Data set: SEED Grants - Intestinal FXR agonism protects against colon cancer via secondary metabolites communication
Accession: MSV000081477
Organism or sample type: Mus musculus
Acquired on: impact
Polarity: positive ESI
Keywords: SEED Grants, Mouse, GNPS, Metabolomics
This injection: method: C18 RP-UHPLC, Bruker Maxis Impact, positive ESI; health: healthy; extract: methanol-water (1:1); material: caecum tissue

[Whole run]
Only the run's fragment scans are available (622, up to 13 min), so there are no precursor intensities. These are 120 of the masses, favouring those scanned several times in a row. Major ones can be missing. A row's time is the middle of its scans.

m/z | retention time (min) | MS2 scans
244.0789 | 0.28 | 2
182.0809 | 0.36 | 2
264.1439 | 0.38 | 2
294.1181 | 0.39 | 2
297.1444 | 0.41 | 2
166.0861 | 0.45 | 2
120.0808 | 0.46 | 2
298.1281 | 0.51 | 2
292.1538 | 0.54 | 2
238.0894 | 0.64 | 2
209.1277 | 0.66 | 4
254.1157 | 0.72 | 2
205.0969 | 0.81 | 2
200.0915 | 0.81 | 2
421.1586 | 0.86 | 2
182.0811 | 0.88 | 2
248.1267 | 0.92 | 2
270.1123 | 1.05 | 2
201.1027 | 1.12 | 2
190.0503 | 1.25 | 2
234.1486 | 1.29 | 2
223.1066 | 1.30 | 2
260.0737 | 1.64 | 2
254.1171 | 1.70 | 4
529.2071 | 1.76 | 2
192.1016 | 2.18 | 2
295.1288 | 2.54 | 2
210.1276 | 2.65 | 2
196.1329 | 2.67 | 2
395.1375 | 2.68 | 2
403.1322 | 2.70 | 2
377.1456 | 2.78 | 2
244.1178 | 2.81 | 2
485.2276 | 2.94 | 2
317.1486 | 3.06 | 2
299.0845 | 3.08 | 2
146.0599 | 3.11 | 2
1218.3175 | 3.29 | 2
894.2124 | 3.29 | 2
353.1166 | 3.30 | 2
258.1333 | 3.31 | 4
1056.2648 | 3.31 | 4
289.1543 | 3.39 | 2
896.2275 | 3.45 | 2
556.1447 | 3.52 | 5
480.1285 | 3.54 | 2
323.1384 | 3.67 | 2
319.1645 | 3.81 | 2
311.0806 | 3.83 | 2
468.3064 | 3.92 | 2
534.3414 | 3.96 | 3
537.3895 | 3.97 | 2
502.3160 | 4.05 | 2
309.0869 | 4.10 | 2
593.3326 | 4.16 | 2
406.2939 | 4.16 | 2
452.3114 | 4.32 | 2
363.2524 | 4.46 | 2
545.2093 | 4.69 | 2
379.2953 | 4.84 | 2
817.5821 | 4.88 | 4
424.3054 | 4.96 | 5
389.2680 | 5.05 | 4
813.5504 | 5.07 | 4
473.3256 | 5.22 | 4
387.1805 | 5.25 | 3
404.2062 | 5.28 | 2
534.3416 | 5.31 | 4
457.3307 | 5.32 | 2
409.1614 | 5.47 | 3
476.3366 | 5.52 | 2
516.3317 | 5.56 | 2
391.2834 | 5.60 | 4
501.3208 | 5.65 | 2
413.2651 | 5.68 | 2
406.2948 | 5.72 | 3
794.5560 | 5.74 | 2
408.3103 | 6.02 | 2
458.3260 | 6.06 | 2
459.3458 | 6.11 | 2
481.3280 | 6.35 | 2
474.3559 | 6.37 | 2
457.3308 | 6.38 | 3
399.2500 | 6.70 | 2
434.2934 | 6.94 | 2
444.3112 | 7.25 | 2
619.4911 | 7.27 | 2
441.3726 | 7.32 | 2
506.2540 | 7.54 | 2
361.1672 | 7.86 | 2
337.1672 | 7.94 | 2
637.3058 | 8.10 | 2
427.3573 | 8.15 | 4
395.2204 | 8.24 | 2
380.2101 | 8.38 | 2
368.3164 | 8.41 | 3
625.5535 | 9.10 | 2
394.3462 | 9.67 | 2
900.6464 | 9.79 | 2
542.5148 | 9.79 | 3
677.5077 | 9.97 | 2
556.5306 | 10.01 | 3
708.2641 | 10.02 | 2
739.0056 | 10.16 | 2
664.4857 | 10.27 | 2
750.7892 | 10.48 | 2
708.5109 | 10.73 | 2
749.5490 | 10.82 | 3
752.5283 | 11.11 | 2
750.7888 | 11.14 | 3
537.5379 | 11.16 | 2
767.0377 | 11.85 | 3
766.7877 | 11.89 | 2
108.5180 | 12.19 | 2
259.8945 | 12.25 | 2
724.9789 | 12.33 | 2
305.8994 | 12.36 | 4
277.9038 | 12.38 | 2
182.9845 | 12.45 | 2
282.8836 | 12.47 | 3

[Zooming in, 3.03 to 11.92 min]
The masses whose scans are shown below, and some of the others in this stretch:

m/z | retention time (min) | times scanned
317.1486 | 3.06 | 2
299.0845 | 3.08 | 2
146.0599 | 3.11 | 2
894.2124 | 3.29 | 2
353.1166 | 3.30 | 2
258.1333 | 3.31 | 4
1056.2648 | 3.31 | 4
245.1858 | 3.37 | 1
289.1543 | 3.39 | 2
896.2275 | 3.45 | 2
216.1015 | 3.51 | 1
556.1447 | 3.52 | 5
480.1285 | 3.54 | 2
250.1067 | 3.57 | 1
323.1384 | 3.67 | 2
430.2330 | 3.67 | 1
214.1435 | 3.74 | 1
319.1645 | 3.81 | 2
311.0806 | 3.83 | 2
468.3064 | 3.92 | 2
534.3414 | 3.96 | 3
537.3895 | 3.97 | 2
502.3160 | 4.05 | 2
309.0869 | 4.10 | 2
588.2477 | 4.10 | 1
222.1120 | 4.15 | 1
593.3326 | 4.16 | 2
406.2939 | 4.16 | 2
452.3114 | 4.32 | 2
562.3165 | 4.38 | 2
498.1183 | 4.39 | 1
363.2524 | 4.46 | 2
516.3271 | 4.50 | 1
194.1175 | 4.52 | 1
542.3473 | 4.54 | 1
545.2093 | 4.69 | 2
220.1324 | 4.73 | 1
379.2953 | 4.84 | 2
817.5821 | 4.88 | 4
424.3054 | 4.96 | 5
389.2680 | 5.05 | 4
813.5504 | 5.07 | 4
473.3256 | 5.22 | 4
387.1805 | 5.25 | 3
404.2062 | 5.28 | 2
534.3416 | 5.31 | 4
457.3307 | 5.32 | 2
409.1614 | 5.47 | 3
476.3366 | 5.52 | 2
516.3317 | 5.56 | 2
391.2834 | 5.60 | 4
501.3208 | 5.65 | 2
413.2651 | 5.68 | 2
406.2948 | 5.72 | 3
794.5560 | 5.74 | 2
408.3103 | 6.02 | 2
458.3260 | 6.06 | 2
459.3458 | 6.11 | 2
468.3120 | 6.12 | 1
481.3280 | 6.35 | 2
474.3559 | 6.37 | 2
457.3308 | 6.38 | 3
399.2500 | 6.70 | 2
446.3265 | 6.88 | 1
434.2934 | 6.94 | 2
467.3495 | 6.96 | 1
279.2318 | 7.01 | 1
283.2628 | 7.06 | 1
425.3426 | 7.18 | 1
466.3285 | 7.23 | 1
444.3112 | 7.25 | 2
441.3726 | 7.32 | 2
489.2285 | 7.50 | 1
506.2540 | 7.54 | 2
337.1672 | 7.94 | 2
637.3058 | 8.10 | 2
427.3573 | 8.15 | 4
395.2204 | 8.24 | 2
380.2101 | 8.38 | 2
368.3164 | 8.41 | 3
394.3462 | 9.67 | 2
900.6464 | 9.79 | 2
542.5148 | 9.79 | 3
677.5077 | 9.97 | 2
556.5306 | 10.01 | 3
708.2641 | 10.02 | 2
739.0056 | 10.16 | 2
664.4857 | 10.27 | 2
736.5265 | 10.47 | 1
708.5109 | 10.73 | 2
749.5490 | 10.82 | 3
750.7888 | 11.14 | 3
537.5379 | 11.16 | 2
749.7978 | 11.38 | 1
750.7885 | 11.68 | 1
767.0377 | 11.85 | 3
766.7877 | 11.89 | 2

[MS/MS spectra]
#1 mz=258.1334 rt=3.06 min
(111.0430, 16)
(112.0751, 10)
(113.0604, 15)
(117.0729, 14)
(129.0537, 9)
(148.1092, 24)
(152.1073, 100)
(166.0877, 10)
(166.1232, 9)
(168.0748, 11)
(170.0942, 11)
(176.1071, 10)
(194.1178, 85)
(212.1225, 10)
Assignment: Ion formula probably C12H20NO5+. Estimated probability 0.54.
Peak assignments:
- 111.0430 = C6H7O2+ (loss of C6H13NO3)
- 112.0751 = C6H10NO+ (loss of C6H10O4)
- 113.0604 = C6H9O2+ (loss of C6H11NO3)
- 129.0537 = C6H9O3+ (loss of C6H11NO2)
- 152.1073 = C9H14NO+ (loss of C3H6O4)
- 166.1232 = C10H16NO+ (loss of C2H4O4)
- 176.1071 = C11H14NO+
- 194.1178 = C11H16NO2+ (loss of CH2O2 + H2O)

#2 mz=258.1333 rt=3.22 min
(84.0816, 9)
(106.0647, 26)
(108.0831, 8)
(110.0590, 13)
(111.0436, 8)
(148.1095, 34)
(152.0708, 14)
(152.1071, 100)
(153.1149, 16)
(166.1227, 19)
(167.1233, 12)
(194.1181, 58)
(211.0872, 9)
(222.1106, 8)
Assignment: C12H20NO5+; most likely C12H19NO5 as [M+H]+. No structure assigned. Estimated probability 0.82.
Peak assignments:
- 84.0816 = C5H10N+ (loss of C7H10O5)
- 106.0647 = C7H8N+ (loss of C5H12O5)
- 110.0590 = C6H8NO+ (loss of C6H12O4)
- 111.0436 = C6H7O2+ (loss of C6H13NO3)
- 152.0708 = C8H10NO2+ (loss of C4H10O3)
- 152.1071 = C9H14NO+ (loss of C3H6O4)
- 166.1227 = C10H16NO+ (loss of C2H4O4)
- 194.1181 = C11H16NO2+ (loss of CH2O2 + H2O)

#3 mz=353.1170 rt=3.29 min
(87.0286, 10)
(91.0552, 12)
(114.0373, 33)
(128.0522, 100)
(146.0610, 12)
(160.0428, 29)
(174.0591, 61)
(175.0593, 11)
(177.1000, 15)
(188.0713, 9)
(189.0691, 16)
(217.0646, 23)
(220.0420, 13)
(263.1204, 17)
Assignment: Tentatively Benzylpenicilloic acid, CC1(C)SC(C(NC(=O)Cc2ccccc2)C(=O)O)NC1C(=O)O (C16H20N2O5S, [M+H]+). Estimated probability 0.66. Class: Carboxylic acids and derivatives.
Peak assignments:
- 114.0373 = C5H8NS+
- 128.0522 = C6H10NS+
- 160.0428 = C6H10NO2S+ (loss of C10H11NO3)
- 174.0591 = C7H12NO2S+ (loss of C9H9NO3)
- 175.0593 = C7H11O5+ (loss of C9H10N2S)
- 188.0713 = C11H10NO2+ (loss of C5H11NO3S)
- 217.0646 = C8H13N2O3S+ (loss of C8H8O2)
- 220.0420 = C11H10NO2S+ (loss of C5H11NO3)
- 263.1204 = C14H19N2OS+ (loss of C2H2O4)
Possible structures for C16H20N2O5S [M+H]+ (probability):
- Benzylpenicilloic acid, CC1(C)SC(C(NC(=O)Cc2ccccc2)C(=O)O)NC1C(=O)O (0.66)
- CC1(C)C(C(=O)O)N2C(=O)C(NC(=O)Cc3ccccc3)C2[SH]1O (0.07)
- not listed (0.27)

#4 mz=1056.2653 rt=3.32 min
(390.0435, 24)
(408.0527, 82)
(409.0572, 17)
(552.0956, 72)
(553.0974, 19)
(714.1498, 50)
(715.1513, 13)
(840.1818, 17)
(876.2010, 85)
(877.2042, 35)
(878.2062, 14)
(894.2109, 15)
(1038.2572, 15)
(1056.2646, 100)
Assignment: Mass differences fit H2O to 1038.2572, C6H10O5 to 894.2109, C6H12O6 to 876.2010.

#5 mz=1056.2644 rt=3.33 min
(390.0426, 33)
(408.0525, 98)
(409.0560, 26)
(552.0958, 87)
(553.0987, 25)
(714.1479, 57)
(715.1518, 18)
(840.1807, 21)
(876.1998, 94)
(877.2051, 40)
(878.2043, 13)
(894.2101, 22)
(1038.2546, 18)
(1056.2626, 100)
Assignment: Mass differences fit H2O to 1038.2546, C6H10O5 to 894.2101, C6H12O6 to 876.1998.

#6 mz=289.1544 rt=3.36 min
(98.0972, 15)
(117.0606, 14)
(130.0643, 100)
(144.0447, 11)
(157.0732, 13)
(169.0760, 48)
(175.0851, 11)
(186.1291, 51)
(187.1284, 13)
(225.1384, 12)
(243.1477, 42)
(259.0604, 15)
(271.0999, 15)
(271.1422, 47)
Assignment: C16H21N2O3+; most likely C16H20N2O3 as [M+H]+. No structure assigned. This scan alone may not settle the call. Estimated probability 0.85.
Peak assignments:
- 98.0972 = C6H12N+ (loss of C10H9NO3)
- 130.0643 = C9H8N+ (loss of C7H13NO3)
- 144.0447 = C9H6NO+ (loss of C7H15NO2)
- 169.0760 = C11H9N2+ (loss of C5H12O3)
- 225.1384 = C15H17N2+ (loss of CH2O2 + H2O)
- 243.1477 = C15H19N2O+ (loss of CH2O2)
Possible structures for C16H20N2O3 [M+H]+ (probability):
- 2-[(2-indol-1-ylacetyl)amino]-4-methylpentanoic acid, CC(C)CC(NC(=O)Cn1ccc2ccccc21)C(=O)O (0.13)
- Indole-3-acetyl-L-leucine, CC(C)CC(NC(=O)Cc1c[nH]c2ccccc12)C(=O)O (0.04)
- 2-(3-indol-1-ylpropanoylamino)-3-methylbutanoic acid, CC(C)C(NC(=O)CCn1ccc2ccccc21)C(=O)O (0.03)
- N-(2-methylbutanoyl)-tryptophan, CCC(C)C(=O)NC(Cc1c[nH]c2ccccc12)C(=O)O (0.03)
- not listed (0.77)

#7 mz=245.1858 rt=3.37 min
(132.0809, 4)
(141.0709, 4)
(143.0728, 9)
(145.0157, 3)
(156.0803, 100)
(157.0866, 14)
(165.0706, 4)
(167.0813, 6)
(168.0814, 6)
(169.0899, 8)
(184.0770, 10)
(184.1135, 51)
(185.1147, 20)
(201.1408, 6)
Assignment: No annotation.

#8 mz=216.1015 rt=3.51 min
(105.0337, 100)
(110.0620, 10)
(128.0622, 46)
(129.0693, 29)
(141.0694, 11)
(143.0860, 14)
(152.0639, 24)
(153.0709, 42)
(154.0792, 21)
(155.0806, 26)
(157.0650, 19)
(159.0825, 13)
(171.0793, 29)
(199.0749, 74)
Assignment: The ion is C13H14NO2+. This scan alone may not settle the call. Estimated probability 0.97.
Peak assignments:
- 105.0337 = C7H5O+ (loss of C6H9NO)
- 128.0622 = C10H8+•
- 129.0693 = C10H9+ (loss of C3H5NO2)
- 141.0694 = C11H9+ (loss of C2H5NO2)
- 143.0860 = C11H11+ (loss of C2H3NO2)
- 157.0650 = C11H9O+ (loss of C2H5NO)
- 171.0793 = C12H11O+ (loss of CH3NO)
- 199.0749 = C13H11O2+ (loss of NH3)

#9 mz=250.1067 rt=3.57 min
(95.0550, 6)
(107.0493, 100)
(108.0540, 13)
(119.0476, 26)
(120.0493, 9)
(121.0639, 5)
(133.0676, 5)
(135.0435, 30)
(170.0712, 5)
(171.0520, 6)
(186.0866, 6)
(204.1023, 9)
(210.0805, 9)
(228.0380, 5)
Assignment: The ion is C13H16NO4+. Estimated probability 0.93.
Peak assignments:
- 107.0493 = C7H7O+ (loss of C6H9NO3)
- 121.0639 = C8H9O+ (loss of C5H7NO3)
- 135.0435 = C8H7O2+ (loss of C5H9NO2)
- 204.1023 = C12H14NO2+ (loss of CH2O2)

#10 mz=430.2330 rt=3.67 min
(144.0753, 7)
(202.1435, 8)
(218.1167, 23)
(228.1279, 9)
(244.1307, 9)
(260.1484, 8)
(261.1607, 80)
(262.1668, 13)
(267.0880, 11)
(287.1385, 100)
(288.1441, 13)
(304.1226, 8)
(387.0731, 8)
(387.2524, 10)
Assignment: Ion formula probably C23H32N3O5+. Estimated probability 0.56.
Peak assignments:
- 202.1435 = C10H20NO3+
- 218.1167 = C13H16NO2+
- 260.1484 = C12H22NO5+ (loss of C11H10N2)
- 261.1607 = C15H21N2O2+ (loss of C8H11NO3)
- 267.0880 = C16H13NO3+•
- 287.1385 = C16H19N2O3+ (loss of C7H13NO2)

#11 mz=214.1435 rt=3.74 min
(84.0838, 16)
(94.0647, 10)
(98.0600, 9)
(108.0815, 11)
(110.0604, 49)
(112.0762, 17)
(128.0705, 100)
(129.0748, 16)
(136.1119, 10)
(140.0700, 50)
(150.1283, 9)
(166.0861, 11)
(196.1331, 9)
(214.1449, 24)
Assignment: The ion is C11H20NO3+. Estimated probability 0.98.
Peak assignments:
- 94.0647 = C6H8N+ (loss of C5H12O3)
- 98.0600 = C5H8NO+ (loss of C6H12O2)
- 108.0815 = C7H10N+ (loss of C4H10O3)
- 110.0604 = C6H8NO+ (loss of C5H12O2)
- 112.0762 = C6H10NO+ (loss of C5H10O2)
- 128.0705 = C6H10NO2+ (loss of C5H10O)
- 136.1119 = C9H14N+ (loss of C2H6O3)
- 140.0700 = C7H10NO2+ (loss of C4H10O)
- 150.1283 = C10H16N+ (loss of CH2O2 + H2O)
- 166.0861 = C9H12NO2+
- 196.1331 = C11H18NO2+ (loss of H2O)
- 214.1449 = precursor

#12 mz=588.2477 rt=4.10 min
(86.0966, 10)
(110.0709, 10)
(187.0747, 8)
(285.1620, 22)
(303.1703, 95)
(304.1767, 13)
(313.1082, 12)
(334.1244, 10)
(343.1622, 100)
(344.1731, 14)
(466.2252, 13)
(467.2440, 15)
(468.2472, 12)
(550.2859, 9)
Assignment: Small ions: 110.0709 C5H8N3+, 86.0966 C5H12N+.

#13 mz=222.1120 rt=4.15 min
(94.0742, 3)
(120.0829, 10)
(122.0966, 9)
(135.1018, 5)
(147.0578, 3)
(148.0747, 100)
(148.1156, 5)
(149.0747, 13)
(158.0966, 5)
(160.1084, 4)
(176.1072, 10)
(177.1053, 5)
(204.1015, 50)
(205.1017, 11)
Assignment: C12H16NO3+; most likely C12H15NO3 as [M+H]+. No structure assigned. Estimated probability 0.84.
Peak assignments:
- 122.0966 = C8H12N+ (loss of C4H4O3)
- 148.0747 = C9H10NO+ (loss of C3H6O2)
- 158.0966 = C11H12N+ (loss of CH2O2 + H2O)
- 176.1072 = C11H14NO+ (loss of CH2O2)
- 204.1015 = C12H14NO2+ (loss of H2O)

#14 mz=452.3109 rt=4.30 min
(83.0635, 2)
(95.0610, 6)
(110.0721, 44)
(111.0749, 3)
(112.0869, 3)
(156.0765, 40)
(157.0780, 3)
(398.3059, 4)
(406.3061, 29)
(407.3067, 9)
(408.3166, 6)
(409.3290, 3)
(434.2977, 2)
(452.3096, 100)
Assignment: C24H42N3O5+; most likely C24H41N3O5 as [M+H]+. No structure assigned. Estimated probability 0.93. Class: Carboxylic acids and derivatives.
Peak assignments:
- 95.0610 = C5H7N2+
- 110.0721 = C5H8N3+
- 112.0869 = C5H10N3+
- 156.0765 = C6H10N3O2+
- 406.3061 = C23H40N3O3+ (loss of CH2O2)
- 452.3096 = precursor
Possible structures for C24H41N3O5 [M+H]+ (probability):
- O=C(O)CCCCCCCCCCCCCCCCC(=O)NC(Cc1cnc[nH]1)C(=O)O (in silico) (0.12)
- O=C(CCCCCCCC1OC1CCCCCCCCO)NC(Cc1cnc[nH]1)C(=O)O (in silico) (0.04)
- not listed (0.84)

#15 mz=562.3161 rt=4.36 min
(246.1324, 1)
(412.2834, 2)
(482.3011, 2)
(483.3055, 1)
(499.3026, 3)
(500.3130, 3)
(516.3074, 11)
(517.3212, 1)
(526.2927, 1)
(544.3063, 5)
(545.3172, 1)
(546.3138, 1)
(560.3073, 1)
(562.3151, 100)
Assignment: Ion formula probably C34H44NO6+.

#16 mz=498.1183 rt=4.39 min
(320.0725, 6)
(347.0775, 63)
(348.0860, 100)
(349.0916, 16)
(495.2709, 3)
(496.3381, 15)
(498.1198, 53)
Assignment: Candidate ion formulas, none certain: C20H24N3O10S+ 0.23.

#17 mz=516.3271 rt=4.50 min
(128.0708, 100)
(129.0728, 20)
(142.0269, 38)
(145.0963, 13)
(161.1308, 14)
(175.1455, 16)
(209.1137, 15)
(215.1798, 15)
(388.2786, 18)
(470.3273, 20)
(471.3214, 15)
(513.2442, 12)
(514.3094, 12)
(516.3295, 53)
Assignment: Small ions: 145.0963 C6H13N2O2+, 128.0708 C6H10NO2+.

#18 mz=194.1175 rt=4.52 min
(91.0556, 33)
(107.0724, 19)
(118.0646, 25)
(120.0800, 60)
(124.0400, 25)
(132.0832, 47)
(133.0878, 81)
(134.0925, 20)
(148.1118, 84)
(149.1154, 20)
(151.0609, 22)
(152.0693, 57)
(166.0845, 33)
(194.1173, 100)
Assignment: C11H16NO2+; most likely C11H15NO2 as [M+H]+. No structure assigned. Estimated probability 0.94.
Peak assignments:
- 107.0724 = C7H9N+•
- 118.0646 = C8H8N+ (loss of C3H8O2)
- 120.0800 = C8H10N+ (loss of C3H6O2)
- 124.0400 = C6H6NO2+ (loss of C5H10)
- 148.1118 = C10H14N+ (loss of CH2O2)
- 194.1173 = precursor

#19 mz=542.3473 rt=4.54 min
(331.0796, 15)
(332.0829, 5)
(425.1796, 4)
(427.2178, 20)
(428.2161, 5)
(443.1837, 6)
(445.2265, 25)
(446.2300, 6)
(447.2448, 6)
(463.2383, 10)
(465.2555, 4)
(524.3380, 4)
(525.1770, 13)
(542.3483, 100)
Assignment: Ion formula probably C32H48NO6+. Another ion of the same compound would help confirm this.

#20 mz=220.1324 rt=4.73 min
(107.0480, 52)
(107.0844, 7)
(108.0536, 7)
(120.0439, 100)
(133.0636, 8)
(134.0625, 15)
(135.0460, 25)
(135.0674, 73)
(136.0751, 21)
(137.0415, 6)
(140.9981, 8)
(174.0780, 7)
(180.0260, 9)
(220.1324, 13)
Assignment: Ion formula probably C13H18NO2+. Estimated probability 0.66.
Peak assignments:
- 107.0844 = C8H11+ (loss of C5H7NO2)
- 120.0439 = C7H6NO+ (loss of C6H12O)
- 135.0674 = C8H9NO+•
- 136.0751 = C8H10NO+ (loss of C5H8O)
- 220.1324 = precursor

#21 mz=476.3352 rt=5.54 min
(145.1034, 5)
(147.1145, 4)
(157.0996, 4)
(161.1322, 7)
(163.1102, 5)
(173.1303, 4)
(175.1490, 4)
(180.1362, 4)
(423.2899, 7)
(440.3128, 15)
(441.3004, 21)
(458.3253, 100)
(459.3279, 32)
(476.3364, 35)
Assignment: Mass differences fit H2O to 458.3253, 2 H2O to 440.3128. Small ions: 161.1322 C12H17+.

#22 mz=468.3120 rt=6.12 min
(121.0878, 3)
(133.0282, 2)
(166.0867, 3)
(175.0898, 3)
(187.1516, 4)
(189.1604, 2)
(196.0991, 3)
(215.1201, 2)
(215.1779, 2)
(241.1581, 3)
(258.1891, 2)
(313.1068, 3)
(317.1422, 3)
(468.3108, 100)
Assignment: Ion formula probably C29H42NO4+. This scan alone may not settle the call.

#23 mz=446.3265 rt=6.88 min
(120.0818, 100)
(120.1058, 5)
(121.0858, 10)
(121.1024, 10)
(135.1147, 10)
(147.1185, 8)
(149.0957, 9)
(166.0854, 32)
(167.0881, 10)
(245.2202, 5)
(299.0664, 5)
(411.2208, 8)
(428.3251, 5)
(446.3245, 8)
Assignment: The ion is C27H44NO4+.

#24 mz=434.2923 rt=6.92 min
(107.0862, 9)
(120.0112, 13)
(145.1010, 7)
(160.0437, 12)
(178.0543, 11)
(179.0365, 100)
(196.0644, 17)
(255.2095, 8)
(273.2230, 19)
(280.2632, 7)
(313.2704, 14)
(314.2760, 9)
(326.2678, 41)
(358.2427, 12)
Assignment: [M+H]+ of C22H43NO5S; a weak lead is CCCCCCCCCCCCCCCC(=O)NC(CSCC(O)CO)C(=O)O or something close to it. Estimated probability 0.64. Class: Carboxylic acids and derivatives.
Peak assignments:
- 107.0862 = C8H11+
- 120.0112 = C3H6NO2S+
- 145.1010 = C11H13+
- 179.0365 = C6H11O4S+
- 196.0644 = C6H14NO4S+
- 255.2095 = C19H27+
- 273.2230 = C16H33OS+ (loss of C6H11NO4)
- 280.2632 = C18H34NO+ (loss of C4H10O4S)
- 326.2678 = C19H36NO3+ (loss of C3H8O2S)

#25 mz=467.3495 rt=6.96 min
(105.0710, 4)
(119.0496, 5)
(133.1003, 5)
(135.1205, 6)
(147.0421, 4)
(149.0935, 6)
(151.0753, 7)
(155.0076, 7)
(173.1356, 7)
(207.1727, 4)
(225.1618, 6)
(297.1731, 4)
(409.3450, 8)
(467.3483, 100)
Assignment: Ion formula probably C29H48NaO3+. Another ion of the same compound would help confirm this.

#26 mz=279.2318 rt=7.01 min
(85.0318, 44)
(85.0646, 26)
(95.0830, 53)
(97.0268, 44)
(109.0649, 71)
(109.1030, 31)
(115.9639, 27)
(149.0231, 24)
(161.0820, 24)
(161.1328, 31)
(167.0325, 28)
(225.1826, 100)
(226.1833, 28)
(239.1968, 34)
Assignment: Ion formula probably C18H31O2+. Much of the strong signal is not assigned to this ion.

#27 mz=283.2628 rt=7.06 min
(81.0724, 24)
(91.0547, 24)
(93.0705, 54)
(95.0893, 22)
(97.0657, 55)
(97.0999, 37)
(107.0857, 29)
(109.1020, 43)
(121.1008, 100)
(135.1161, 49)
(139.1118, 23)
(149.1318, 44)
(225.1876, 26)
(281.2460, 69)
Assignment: The ion is C18H35O2+. Estimated probability 1.00.
Peak assignments:
- 91.0547 = C7H7+
- 93.0705 = C7H9+
- 107.0857 = C8H11+
- 109.1020 = C8H13+ (loss of C10H22O2)
- 121.1008 = C9H13+
- 135.1161 = C10H15+
- 139.1118 = C9H15O+ (loss of C9H20O)
- 149.1318 = C11H17+

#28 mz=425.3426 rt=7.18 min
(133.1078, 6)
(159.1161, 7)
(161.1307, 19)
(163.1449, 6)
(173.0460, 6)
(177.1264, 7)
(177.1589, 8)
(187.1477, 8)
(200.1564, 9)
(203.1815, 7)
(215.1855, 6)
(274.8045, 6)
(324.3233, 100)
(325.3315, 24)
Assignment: Ion formula probably C29H45O2+. This scan alone may not settle the call. Much of the strong signal is not assigned to this ion.

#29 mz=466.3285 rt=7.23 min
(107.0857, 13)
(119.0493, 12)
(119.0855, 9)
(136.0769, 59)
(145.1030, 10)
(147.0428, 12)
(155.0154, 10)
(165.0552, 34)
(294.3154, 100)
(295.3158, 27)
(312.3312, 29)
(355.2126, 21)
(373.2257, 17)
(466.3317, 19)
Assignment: Likely the lipid LPE O-18:1 (C23H48NO6P, [M+H]+). This scan alone may not settle the call. Estimated probability 0.71.
Peak assignments:
- 107.0857 = C8H11+
- 119.0493 = C8H7O+
- 119.0855 = C9H11+
- 165.0552 = C9H9O3+
- 294.3154 = C20H40N+ (loss of C3H9O6P)
- 466.3317 = precursor

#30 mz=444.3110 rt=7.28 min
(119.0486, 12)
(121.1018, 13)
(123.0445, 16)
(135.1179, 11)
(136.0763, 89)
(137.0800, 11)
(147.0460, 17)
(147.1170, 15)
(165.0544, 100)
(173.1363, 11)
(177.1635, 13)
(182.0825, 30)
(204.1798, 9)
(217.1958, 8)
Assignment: C27H42NO4+; most likely C27H41NO4 as [M+H]+. No structure assigned. Estimated probability 0.81. Class: Carboxylic acids and derivatives.
Peak assignments:
- 119.0486 = C8H7O+
- 121.1018 = C9H13+
- 123.0445 = C7H7O2+
- 136.0763 = C8H10NO+
- 147.1170 = C11H15+
- 165.0544 = C9H9O3+
- 177.1635 = C13H21+
- 217.1958 = C16H25+

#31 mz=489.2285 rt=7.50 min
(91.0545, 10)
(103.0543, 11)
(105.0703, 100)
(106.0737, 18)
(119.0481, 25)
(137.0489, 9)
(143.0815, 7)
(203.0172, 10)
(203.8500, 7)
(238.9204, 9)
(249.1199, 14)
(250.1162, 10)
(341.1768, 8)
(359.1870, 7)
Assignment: Small ions: 143.0815 C6H11N2O2+, 105.0703 C8H9+, 103.0543 C8H7+, 91.0545 C7H7+.

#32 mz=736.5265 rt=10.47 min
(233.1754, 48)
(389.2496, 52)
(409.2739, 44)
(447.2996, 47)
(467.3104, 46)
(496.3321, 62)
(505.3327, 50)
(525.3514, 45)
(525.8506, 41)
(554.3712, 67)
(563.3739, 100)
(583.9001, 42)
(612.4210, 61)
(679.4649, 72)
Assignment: Not annotated.

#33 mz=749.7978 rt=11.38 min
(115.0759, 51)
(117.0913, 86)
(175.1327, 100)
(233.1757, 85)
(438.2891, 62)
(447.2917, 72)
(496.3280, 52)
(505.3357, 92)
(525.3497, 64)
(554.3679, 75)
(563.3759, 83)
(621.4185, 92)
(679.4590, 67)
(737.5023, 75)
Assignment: Small ions: 117.0913 C6H13O2+, 115.0759 C6H11O2+.

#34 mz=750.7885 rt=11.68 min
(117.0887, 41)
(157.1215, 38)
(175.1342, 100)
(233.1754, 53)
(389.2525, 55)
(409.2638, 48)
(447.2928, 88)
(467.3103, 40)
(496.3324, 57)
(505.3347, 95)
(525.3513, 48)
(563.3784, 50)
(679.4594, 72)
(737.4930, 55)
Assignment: No annotation.

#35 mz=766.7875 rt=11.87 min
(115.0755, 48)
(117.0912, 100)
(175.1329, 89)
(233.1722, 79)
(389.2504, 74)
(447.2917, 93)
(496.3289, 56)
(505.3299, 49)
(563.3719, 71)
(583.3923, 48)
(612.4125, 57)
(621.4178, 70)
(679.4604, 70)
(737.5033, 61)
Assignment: Small ions: 117.0912 C6H13O2+, 115.0755 C6H11O2+.

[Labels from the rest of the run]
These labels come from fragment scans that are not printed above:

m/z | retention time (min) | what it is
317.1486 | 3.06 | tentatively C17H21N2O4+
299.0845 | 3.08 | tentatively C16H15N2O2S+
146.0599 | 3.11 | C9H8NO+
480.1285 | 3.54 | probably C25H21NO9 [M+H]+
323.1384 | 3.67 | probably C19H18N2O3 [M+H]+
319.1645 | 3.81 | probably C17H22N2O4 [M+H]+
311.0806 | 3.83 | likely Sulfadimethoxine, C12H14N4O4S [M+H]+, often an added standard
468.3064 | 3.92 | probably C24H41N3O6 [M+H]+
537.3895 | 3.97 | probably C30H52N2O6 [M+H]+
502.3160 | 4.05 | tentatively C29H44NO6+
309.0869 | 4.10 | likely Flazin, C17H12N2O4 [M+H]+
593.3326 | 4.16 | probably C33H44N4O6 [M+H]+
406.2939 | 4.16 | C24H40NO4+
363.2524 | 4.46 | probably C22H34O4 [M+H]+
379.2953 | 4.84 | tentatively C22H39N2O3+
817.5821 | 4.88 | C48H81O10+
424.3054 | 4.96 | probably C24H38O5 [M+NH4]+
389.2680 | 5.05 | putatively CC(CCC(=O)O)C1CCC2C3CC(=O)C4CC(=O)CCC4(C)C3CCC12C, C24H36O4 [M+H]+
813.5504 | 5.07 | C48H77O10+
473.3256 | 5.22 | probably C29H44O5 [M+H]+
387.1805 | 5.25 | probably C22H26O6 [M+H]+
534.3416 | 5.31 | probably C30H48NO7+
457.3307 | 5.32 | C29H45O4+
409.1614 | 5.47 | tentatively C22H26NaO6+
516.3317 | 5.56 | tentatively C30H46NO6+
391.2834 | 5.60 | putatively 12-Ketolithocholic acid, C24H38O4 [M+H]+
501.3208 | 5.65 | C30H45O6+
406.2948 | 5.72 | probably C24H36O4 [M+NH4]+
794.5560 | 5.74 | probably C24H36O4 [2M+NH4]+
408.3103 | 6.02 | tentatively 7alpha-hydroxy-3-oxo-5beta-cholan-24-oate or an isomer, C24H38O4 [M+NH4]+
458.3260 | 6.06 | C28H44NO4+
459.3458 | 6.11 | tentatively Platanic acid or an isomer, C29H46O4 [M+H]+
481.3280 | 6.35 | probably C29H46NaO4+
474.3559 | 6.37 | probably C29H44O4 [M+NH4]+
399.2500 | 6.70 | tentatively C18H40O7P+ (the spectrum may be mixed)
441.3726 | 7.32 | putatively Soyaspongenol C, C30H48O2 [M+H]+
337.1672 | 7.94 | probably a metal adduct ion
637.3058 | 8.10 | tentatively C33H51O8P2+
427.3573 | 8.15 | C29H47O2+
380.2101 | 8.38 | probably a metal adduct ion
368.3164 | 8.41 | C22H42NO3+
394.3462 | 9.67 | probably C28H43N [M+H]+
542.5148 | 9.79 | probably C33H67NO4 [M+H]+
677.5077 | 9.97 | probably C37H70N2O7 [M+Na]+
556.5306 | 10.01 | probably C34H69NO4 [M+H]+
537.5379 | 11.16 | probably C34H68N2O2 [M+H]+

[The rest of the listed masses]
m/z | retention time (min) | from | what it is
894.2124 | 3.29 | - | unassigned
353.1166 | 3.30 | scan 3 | tentatively Benzylpenicilloic acid, C16H20N2O5S [M+H]+
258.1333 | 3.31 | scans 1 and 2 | probably C12H19NO5 [M+H]+
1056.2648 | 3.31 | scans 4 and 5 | unassigned
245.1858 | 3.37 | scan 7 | unassigned
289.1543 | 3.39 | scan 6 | probably C16H20N2O3 [M+H]+
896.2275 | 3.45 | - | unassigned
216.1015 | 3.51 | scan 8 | probably C13H14NO2+
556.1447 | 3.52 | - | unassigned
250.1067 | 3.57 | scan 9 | C13H16NO4+
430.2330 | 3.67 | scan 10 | tentatively C23H32N3O5+
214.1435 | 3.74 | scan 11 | C11H20NO3+
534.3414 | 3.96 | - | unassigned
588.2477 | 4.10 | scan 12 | unassigned
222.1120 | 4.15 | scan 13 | probably C12H15NO3 [M+H]+
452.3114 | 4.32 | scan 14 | probably C24H41N3O5 [M+H]+
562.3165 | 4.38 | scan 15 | tentatively C34H44NO6+
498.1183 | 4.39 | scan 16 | unassigned
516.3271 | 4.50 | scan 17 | unassigned
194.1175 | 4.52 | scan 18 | probably C11H15NO2 [M+H]+
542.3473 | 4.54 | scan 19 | tentatively C32H48NO6+
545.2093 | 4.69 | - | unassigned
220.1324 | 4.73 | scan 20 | tentatively C13H18NO2+
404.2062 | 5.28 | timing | probably [M+NH4]+ of the molecule that gives 387.1805 (C22H26O6)
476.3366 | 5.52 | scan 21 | unassigned
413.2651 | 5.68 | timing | probably [M+Na]+ of the molecule that gives 391.2834 (putatively 12-Ketolithocholic acid)
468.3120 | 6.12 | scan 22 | tentatively C29H42NO4+
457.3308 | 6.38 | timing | probably [M+H]+ of the molecule that gives 474.3559 (C29H44O4)
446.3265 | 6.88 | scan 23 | probably C27H44NO4+
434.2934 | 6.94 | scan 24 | tentatively CCCCCCCCCCCCCCCC(=O)NC(CSCC(O)CO)C(=O)O or an isomer, C22H43NO5S [M+H]+
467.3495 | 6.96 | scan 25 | tentatively C29H48NaO3+
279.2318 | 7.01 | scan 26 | tentatively C18H31O2+ (the spectrum may be mixed)
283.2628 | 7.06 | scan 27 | C18H35O2+
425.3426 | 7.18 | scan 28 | tentatively C29H45O2+ (the spectrum may be mixed)
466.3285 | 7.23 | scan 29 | likely LPE O-18:1, C23H48NO6P [M+H]+
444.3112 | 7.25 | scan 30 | probably C27H41NO4 [M+H]+
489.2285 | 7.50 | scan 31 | unassigned
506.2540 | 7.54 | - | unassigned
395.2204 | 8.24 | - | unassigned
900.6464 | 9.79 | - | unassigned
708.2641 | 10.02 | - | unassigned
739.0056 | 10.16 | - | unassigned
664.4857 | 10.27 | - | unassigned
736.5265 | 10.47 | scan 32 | unassigned
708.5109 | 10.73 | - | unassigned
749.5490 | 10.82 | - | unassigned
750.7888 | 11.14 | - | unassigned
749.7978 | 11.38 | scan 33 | unassigned
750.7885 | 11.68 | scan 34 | unassigned
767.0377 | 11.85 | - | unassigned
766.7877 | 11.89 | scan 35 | unassigned

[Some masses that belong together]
- At 5.25 min, 2 masses probably come from one molecule, C22H26O6: 387.1805 [M+H]+ and 404.2062 [M+NH4]+.
- At 5.60 min, 2 masses probably come from one molecule, putatively 12-Ketolithocholic acid (C24H38O4): 391.2834 [M+H]+ and 413.2651 [M+Na]+.
- At 6.37 min, 2 masses probably come from one molecule, C29H44O4: 474.3559 [M+NH4]+ and 457.3308 [M+H]+.